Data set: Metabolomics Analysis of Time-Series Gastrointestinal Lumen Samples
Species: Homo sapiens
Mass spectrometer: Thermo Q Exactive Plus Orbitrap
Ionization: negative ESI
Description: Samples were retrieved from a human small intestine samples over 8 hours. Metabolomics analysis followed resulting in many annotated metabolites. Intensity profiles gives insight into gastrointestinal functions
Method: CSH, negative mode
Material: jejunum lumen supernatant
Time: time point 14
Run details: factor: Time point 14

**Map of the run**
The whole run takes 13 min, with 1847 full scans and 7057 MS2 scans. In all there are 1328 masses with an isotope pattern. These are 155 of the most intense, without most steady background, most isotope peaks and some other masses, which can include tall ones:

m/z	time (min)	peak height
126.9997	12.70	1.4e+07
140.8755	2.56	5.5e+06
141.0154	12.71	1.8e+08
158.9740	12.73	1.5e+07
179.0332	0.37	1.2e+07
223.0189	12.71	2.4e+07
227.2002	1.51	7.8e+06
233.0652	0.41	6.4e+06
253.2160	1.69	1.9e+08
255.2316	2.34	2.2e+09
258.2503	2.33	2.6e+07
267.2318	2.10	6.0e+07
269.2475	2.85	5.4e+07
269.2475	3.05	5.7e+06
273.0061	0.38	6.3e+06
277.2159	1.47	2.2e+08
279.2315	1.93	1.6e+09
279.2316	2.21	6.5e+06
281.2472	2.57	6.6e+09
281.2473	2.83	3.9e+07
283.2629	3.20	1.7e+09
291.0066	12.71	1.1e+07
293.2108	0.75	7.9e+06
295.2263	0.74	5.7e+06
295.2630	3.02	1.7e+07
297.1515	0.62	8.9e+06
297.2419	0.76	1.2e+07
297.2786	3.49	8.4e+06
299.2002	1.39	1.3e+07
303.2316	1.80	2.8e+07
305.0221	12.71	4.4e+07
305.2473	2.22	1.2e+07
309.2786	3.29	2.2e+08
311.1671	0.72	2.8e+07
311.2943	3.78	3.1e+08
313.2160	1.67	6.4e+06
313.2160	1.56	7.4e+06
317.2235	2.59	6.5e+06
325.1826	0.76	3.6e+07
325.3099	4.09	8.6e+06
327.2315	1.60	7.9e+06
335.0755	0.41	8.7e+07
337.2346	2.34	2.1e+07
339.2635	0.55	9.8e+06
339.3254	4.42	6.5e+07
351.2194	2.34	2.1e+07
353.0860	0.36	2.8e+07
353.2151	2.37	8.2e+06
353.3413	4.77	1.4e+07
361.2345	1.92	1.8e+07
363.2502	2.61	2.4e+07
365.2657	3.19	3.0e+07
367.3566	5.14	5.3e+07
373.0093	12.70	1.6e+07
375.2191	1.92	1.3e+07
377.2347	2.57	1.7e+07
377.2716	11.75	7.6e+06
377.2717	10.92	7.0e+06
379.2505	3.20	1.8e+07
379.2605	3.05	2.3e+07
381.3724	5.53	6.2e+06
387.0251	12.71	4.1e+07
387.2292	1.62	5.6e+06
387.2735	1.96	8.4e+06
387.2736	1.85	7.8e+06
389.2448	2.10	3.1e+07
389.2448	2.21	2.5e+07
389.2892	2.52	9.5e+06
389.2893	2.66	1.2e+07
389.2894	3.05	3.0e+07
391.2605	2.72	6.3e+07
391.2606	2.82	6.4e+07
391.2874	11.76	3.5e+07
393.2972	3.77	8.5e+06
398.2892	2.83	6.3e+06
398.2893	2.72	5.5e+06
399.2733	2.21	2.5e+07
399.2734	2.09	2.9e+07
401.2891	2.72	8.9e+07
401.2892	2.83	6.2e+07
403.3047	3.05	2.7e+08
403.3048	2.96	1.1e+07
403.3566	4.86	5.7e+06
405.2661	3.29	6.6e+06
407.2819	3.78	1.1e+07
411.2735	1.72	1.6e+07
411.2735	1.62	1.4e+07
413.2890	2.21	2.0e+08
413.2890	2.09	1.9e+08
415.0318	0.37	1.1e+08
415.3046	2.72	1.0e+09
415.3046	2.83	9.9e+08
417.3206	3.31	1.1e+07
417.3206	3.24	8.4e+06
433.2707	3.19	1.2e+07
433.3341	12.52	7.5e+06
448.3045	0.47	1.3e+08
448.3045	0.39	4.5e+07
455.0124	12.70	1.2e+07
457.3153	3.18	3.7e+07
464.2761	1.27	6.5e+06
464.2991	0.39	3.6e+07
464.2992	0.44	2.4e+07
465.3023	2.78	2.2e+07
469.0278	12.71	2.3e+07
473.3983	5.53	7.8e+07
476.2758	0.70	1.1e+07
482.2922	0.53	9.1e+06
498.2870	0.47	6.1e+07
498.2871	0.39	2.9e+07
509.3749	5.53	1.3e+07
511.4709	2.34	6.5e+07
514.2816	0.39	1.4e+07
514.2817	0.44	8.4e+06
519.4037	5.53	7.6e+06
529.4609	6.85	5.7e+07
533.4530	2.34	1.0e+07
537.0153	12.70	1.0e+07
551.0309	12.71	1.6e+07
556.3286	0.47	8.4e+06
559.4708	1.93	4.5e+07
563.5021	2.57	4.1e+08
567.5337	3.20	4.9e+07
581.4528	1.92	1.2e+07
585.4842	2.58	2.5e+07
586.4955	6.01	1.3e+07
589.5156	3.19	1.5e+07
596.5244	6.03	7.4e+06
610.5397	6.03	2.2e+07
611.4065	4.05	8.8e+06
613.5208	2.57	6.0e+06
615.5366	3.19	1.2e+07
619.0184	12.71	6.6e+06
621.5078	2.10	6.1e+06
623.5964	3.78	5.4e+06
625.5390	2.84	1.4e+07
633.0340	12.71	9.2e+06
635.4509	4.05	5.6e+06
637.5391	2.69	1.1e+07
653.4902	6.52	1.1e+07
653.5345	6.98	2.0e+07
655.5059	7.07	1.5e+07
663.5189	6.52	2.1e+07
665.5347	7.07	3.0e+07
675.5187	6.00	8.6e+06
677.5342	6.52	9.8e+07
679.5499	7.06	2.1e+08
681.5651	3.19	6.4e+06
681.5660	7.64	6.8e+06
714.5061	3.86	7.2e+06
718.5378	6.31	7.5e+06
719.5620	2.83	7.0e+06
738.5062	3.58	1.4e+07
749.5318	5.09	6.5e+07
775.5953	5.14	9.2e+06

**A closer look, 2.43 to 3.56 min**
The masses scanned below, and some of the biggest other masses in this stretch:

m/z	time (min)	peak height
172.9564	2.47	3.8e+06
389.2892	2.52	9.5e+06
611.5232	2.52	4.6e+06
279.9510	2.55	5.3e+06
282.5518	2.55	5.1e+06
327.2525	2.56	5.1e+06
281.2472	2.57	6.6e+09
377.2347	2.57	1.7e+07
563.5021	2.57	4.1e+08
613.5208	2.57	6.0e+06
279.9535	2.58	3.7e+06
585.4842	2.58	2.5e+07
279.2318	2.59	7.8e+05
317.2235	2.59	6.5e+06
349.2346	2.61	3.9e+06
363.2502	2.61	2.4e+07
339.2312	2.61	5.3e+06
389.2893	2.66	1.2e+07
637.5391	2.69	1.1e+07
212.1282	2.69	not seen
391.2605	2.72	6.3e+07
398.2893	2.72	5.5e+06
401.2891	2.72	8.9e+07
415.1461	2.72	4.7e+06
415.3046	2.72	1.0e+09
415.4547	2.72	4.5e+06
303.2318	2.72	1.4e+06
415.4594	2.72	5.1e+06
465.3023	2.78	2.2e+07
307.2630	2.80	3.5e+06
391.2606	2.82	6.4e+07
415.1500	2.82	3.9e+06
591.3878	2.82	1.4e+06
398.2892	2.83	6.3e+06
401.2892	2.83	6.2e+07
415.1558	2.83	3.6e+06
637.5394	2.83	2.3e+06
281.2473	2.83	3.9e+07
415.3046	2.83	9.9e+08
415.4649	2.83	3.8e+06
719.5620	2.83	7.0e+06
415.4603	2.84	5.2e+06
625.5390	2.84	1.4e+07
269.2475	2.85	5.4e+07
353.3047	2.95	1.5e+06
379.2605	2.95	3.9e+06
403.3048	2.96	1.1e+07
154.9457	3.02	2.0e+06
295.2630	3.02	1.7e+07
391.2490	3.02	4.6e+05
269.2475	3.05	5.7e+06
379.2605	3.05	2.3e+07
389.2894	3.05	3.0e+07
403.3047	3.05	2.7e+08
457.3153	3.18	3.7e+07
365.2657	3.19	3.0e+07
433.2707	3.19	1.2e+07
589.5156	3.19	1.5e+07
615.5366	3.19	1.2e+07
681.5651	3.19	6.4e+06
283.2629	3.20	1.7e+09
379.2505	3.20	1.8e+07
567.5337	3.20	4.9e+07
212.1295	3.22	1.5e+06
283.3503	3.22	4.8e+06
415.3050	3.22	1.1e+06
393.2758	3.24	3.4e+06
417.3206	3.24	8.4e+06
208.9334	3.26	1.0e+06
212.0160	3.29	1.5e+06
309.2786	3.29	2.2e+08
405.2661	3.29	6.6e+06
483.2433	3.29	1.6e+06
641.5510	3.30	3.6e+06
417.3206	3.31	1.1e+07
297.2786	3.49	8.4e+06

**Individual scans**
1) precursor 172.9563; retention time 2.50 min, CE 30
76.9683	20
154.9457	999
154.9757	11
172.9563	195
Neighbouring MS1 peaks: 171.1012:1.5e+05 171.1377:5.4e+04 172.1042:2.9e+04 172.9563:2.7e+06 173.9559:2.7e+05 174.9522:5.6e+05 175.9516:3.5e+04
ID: The ion is C7H3Cl2O-. May be an in-source fragment.

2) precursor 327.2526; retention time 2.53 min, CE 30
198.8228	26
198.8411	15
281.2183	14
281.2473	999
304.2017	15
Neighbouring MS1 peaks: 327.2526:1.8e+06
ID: The ion is C19H35O4-.
Peak assignments:
281.2473 C18H33O2- loss of CH2O2

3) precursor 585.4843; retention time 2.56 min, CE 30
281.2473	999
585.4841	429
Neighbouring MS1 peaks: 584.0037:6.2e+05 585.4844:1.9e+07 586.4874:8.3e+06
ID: Elutes with scan 2, and together they fit one molecule, C18H34O2, as [M+HCOO]- there and [2M+Na-2H]- here. The ion is then C36H66NaO4-.
Peak assignments:
281.2473 C18H33O2-
585.4841 C36H66NaO4- (precursor)

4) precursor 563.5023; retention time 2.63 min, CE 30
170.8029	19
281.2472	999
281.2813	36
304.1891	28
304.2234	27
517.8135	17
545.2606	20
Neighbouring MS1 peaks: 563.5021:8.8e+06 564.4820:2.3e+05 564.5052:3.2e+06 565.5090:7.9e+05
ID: Comes out with scan 2, and the two masses fit one molecule, C18H34O2, as [M+HCOO]- there and [2M-H]- here. So this ion is probably C36H67O4-.
Peak assignments:
281.2472 C18H33O2-

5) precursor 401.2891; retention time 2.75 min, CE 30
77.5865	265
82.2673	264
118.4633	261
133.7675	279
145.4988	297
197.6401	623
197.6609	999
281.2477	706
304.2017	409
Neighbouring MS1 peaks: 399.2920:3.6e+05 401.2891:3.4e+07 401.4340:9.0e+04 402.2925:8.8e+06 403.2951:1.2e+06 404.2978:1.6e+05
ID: The ion is C22H41O6-. A better scan would help confirm this. Some main peaks are unassigned, so the spectrum may be mixed.

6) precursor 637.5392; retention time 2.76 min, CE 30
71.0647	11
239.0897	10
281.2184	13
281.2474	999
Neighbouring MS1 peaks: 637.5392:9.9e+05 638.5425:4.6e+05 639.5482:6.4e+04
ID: The ion is C39H73O6-.
Peak assignments:
281.2474 C18H33O2-

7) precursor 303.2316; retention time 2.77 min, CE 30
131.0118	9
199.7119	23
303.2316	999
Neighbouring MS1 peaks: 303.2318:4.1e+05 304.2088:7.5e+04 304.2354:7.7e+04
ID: Best ion formula, uncertain: C20H31O2-. May be an in-source fragment.

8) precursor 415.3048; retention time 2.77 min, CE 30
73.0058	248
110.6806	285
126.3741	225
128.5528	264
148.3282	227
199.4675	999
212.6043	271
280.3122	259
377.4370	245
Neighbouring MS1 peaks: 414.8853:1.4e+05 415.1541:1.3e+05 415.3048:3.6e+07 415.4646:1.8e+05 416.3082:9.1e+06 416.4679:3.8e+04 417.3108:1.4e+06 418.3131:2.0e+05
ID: Appears at about the same time as scan 5, and the two masses fit one molecule, C21H40O4, as [M+HCOO]- there and [M+CH3COO]- here. So this ion is probably C23H43O6-.

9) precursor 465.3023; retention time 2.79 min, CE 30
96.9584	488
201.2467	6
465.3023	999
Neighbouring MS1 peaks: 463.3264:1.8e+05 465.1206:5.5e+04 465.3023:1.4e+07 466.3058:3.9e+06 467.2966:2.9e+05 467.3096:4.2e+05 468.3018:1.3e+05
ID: [M-H]- of C27H46O4S; a weak lead is cholesterol sulfate, CC(C)CCCC(C)C1CCC2C3CC=C4CC(OS(=O)(=O)O)CCC4(C)C3CCC12C or something close to it. A better scan would help confirm this.
Candidates for C27H46O4S [M-H]-, with the chance of each:
cholesterol sulfate, CC(C)CCCC(C)C1CCC2C3CC=C4CC(OS(=O)(=O)O)CCC4(C)C3CCC12C 29%
CC(CCC(C)(C)C)C1CCC2C3CC=C4CC(OS(=O)(=O)O)CCC4(C)C3CCC12C 14%
CC(C)CCCC(C)C1CC2C3CC=C4CC(OS(=O)(=O)O)CCC4(C)C3CCC2(C)C1 8%
CCCCCCCCC1CCC2C3CC=C4CC(OS(=O)(=O)O)CCC4(C)C3CCC12C 6%
CC(C)CCCC(C)C1CCC2C3CC=C4CCCC(OS(=O)(=O)O)C4(C)C3CCC12C 4%
none of these 39%
Peak assignments:
96.9584 HO4S-
465.3023 C27H45O4S- (precursor)

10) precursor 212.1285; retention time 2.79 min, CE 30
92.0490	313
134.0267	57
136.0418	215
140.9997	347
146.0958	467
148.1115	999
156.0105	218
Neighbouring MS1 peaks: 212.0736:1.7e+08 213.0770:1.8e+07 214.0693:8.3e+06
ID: Mass differences fit CH2O2 + H2O to 148.1115. The spectrum may be mixed.

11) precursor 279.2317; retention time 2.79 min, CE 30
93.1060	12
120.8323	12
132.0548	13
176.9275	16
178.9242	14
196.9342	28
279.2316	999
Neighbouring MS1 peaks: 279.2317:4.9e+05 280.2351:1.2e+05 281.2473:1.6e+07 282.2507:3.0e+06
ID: Likely inorganic or metal-containing ion.

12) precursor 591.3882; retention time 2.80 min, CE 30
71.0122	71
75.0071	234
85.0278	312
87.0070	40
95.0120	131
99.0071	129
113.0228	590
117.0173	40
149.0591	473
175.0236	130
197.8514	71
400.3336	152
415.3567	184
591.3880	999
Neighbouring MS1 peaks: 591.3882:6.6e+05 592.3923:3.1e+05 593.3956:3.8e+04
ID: The ion is C34H55O8-.
Peak assignments:
99.0071 C4H3O3-
113.0228 C5H5O3-
149.0591 C9H9O2-
175.0236 C6H7O6-
400.3336 C27H44O2-•
415.3567 C28H47O2-
591.3880 C34H55O8- (precursor)

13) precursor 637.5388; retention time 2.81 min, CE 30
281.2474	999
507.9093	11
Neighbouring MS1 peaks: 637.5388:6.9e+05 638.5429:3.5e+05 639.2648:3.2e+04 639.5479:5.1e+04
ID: The ion is C39H73O6-.
Peak assignments:
281.2474 C18H33O2-

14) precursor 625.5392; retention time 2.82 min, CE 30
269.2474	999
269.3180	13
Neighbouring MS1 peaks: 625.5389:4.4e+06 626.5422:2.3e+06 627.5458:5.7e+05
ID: Best ion formula, uncertain: C38H73O6-.
Peak assignments:
269.2474 C17H33O2-

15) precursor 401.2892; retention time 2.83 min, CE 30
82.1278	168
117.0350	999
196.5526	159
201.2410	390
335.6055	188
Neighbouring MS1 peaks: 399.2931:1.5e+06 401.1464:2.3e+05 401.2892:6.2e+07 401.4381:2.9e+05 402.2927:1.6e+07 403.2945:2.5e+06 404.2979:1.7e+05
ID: The ion is C22H41O6-. A better scan would help confirm this.

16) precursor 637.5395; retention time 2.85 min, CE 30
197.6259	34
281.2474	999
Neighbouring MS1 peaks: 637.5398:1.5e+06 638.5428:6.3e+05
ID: The ion is C39H73O6-. A better scan would help confirm this.
Peak assignments:
281.2474 C18H33O2-

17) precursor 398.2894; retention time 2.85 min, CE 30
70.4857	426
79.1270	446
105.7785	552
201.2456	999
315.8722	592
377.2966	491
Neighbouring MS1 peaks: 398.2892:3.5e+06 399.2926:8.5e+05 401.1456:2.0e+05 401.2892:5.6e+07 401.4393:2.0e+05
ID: Best ion formula, uncertain: C22H40NO5-. Some main peaks are unassigned, so the spectrum may be mixed.

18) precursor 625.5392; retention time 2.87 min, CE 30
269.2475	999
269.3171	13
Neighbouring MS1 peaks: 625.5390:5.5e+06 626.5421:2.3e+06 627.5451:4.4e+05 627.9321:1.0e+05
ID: Best ion formula, uncertain: C38H73O6-.
Peak assignments:
269.2475 C17H33O2-

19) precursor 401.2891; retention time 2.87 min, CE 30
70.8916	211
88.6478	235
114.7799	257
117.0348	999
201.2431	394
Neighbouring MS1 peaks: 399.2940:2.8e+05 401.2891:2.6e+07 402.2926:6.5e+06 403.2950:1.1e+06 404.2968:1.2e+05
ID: The ion is C22H41O6-. A better scan would help confirm this. Some main peaks are unassigned, so the spectrum may be mixed.

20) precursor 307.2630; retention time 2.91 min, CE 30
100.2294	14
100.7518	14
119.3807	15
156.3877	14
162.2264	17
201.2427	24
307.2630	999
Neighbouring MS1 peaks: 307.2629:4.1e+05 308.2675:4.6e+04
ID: Best ion formula, uncertain: C20H35O2-. A better scan would help confirm this.

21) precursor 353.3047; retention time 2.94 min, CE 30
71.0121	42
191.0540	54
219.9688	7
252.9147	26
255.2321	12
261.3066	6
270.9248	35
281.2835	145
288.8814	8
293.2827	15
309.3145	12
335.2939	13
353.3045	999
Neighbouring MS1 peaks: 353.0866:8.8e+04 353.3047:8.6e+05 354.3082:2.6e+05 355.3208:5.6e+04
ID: The ion is C22H41O3-. Likely class: Fatty Acyls.
Peak assignments:
255.2321 C16H31O2- loss of C6H10O
281.2835 C19H37O- loss of C3H4O2
293.2827 C20H37O- loss of C2H4O2
309.3145 C21H41O- loss of CO2
335.2939 C22H39O2- loss of H2O
353.3045 C22H41O3- (precursor)

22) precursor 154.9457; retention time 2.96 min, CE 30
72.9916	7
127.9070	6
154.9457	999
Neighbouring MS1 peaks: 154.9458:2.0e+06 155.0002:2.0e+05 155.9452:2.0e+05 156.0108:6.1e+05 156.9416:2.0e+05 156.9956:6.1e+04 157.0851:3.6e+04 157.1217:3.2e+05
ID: Best ion formula, uncertain: C7HCl2-. May be an in-source fragment.

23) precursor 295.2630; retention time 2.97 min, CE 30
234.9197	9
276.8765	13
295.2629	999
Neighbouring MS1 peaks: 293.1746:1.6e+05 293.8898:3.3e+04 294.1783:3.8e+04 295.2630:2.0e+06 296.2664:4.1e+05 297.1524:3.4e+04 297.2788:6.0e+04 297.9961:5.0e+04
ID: Best ion formula, uncertain: C19H35O2-. A better scan would help confirm this.

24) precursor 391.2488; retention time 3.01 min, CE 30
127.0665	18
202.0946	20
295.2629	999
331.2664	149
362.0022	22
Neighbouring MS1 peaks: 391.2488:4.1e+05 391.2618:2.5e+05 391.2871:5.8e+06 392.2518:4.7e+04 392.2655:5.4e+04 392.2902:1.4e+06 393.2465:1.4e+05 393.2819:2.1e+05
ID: Formula candidates: C23H35O5-, score 0.24. The spectrum may be mixed.

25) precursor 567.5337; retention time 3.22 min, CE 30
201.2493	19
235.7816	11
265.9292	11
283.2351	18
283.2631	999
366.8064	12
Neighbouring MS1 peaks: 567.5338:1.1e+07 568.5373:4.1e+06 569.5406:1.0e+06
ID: The ion is C36H71O4-.
Peak assignments:
283.2631 C18H35O2-

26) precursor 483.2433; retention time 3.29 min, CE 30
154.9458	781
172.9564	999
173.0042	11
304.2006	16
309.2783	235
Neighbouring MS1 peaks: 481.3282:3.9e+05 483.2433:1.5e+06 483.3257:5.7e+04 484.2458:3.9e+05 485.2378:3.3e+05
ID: Formula candidates: C22H43O7S2-, score 0.13.

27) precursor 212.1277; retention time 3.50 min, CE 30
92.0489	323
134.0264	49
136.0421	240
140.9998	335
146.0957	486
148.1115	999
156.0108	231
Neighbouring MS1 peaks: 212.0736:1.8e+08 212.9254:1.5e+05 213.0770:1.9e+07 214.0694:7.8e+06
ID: Mass differences fit CH2O2 + H2O to 148.1115. The spectrum may be mixed.

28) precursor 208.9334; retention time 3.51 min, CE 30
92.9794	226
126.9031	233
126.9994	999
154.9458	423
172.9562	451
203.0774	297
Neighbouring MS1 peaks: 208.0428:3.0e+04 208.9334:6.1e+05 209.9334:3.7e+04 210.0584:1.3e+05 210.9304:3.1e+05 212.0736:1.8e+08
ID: Best ion formula, uncertain: C7H4Cl3O-. A better scan would help confirm this. Some main peaks are unassigned, so the spectrum may be mixed.

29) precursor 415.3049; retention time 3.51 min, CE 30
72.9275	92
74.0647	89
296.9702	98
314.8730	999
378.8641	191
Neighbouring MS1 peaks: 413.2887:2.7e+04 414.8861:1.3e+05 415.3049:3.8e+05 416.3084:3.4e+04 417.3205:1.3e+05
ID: Best ion formula, uncertain: C23H43O6-. Some main peaks are unassigned, so the spectrum may be mixed.

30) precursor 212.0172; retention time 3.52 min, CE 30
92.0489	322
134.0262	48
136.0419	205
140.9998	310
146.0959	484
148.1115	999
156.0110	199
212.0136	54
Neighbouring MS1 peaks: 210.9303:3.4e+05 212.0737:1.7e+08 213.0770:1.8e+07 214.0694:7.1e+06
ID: Not annotated. The spectrum may be mixed.

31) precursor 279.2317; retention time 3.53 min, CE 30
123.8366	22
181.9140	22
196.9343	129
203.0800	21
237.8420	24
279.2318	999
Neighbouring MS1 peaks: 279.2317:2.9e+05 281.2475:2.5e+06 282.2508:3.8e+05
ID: Best ion formula, uncertain: C18H31O2-. May be an in-source fragment.

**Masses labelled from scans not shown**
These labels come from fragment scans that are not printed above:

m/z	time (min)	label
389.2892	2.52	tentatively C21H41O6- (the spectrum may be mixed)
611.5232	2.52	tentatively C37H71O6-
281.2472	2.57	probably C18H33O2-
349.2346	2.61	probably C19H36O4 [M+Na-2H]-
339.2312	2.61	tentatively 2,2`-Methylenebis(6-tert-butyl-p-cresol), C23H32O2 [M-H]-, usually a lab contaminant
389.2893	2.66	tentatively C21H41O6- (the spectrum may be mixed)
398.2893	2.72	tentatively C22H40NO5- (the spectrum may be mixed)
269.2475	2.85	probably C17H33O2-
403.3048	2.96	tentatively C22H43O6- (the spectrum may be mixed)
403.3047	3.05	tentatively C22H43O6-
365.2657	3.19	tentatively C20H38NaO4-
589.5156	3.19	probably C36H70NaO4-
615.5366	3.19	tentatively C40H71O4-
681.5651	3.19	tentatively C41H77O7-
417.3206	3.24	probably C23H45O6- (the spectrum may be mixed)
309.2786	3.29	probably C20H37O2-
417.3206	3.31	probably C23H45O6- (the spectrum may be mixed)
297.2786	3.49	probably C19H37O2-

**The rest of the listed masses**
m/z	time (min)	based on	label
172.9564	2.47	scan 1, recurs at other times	probably C7H3Cl2O- (perhaps background, or a peak's tail)
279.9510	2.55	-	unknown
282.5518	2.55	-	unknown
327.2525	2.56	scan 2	C19H35O4-, which with 563.5021 and 585.4842 fits [M+HCOO]- of C18H34O2
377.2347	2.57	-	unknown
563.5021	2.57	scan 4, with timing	probably [2M-H]- of the molecule that gives 327.2525 (C18H34O2)
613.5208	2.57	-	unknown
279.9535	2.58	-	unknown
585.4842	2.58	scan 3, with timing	probably [2M+Na-2H]- of the molecule that gives 327.2525 (C18H34O2)
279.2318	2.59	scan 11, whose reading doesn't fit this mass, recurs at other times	unknown (perhaps background, or a peak's tail)
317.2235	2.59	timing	probably [M+Cl]- of the molecule that gives 281.2472 (C18H34O2)
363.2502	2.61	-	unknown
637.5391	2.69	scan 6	C39H73O6-
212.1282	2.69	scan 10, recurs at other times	unknown (perhaps background, or a peak's tail)
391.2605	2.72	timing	probably [M+Cl]- of the molecule that gives 415.3046 (tentatively C21H40O4)
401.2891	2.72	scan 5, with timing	probably [M+HCOO]- of the molecule that gives 415.3046 (tentatively C21H40O4)
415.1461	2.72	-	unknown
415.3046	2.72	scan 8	tentatively C23H43O6- (the spectrum may be mixed), which with 401.2891 and 391.2605 fits [M+CH3COO]- of C21H40O4
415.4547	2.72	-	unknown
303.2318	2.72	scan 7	tentatively C20H31O2-
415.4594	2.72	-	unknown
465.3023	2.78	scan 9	tentatively cholesterol sulfate or an isomer, C27H46O4S [M-H]-
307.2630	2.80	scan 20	tentatively C20H35O2-
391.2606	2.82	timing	probably [M+Cl]- of the molecule that gives 401.2892 (C21H40O4)
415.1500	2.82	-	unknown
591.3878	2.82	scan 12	C34H55O8-
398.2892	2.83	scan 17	tentatively C22H40NO5- (the spectrum may be mixed)
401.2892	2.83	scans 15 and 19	probably C22H41O6-, which with 415.3046 and 391.2606 fits [M+HCOO]- of C21H40O4
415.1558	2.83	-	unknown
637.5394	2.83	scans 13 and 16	C39H73O6-
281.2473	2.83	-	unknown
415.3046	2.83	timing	probably [M+CH3COO]- of the molecule that gives 401.2892 (C21H40O4)
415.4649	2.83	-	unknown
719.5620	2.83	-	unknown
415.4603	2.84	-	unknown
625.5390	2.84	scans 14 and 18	tentatively C38H73O6-
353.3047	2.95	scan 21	C22H41O3-
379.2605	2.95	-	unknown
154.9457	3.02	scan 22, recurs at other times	tentatively C7HCl2- (perhaps background, or a peak's tail)
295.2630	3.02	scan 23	tentatively C19H35O2-
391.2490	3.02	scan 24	unknown
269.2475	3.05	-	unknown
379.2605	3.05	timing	probably [M+Cl]- of the molecule that gives 403.3047 (tentatively C20H40O4)
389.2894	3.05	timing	probably [M+HCOO]- of the molecule that gives 403.3047 (tentatively C20H40O4)
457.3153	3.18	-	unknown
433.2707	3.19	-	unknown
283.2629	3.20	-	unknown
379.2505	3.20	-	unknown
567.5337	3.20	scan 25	C36H71O4-
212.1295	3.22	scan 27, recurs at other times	unknown (perhaps background, or a peak's tail)
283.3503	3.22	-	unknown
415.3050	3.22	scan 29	tentatively C23H43O6- (the spectrum may be mixed)
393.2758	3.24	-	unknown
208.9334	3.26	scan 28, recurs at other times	tentatively C7H4Cl3O- (the spectrum may be mixed) (perhaps background, or a peak's tail)
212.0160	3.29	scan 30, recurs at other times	unknown (perhaps background, or a peak's tail)
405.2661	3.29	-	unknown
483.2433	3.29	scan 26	unknown
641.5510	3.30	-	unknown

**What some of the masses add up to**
- At 2.56 min, 3 masses probably come from one molecule, C18H34O2: 327.2525 [M+HCOO]-, 563.5021 [2M-H]- and 585.4842 [2M+Na-2H]-.
- At 2.57 min, 2 masses probably come from one molecule, C18H34O2: 281.2472 [M-H]- and 317.2235 [M+Cl]-.
- At 2.72 min, 3 masses probably come from one molecule, C21H40O4: 415.3046 [M+CH3COO]-, 401.2891 [M+HCOO]- and 391.2605 [M+Cl]-.
- At 2.83 min, 3 masses probably come from one molecule, C21H40O4: 401.2892 [M+HCOO]-, 415.3046 [M+CH3COO]- and 391.2606 [M+Cl]-.
- At 3.05 min, 3 masses probably come from one molecule, C20H40O4: 403.3047 [M+CH3COO]-, 389.2894 [M+HCOO]- and 379.2605 [M+Cl]-.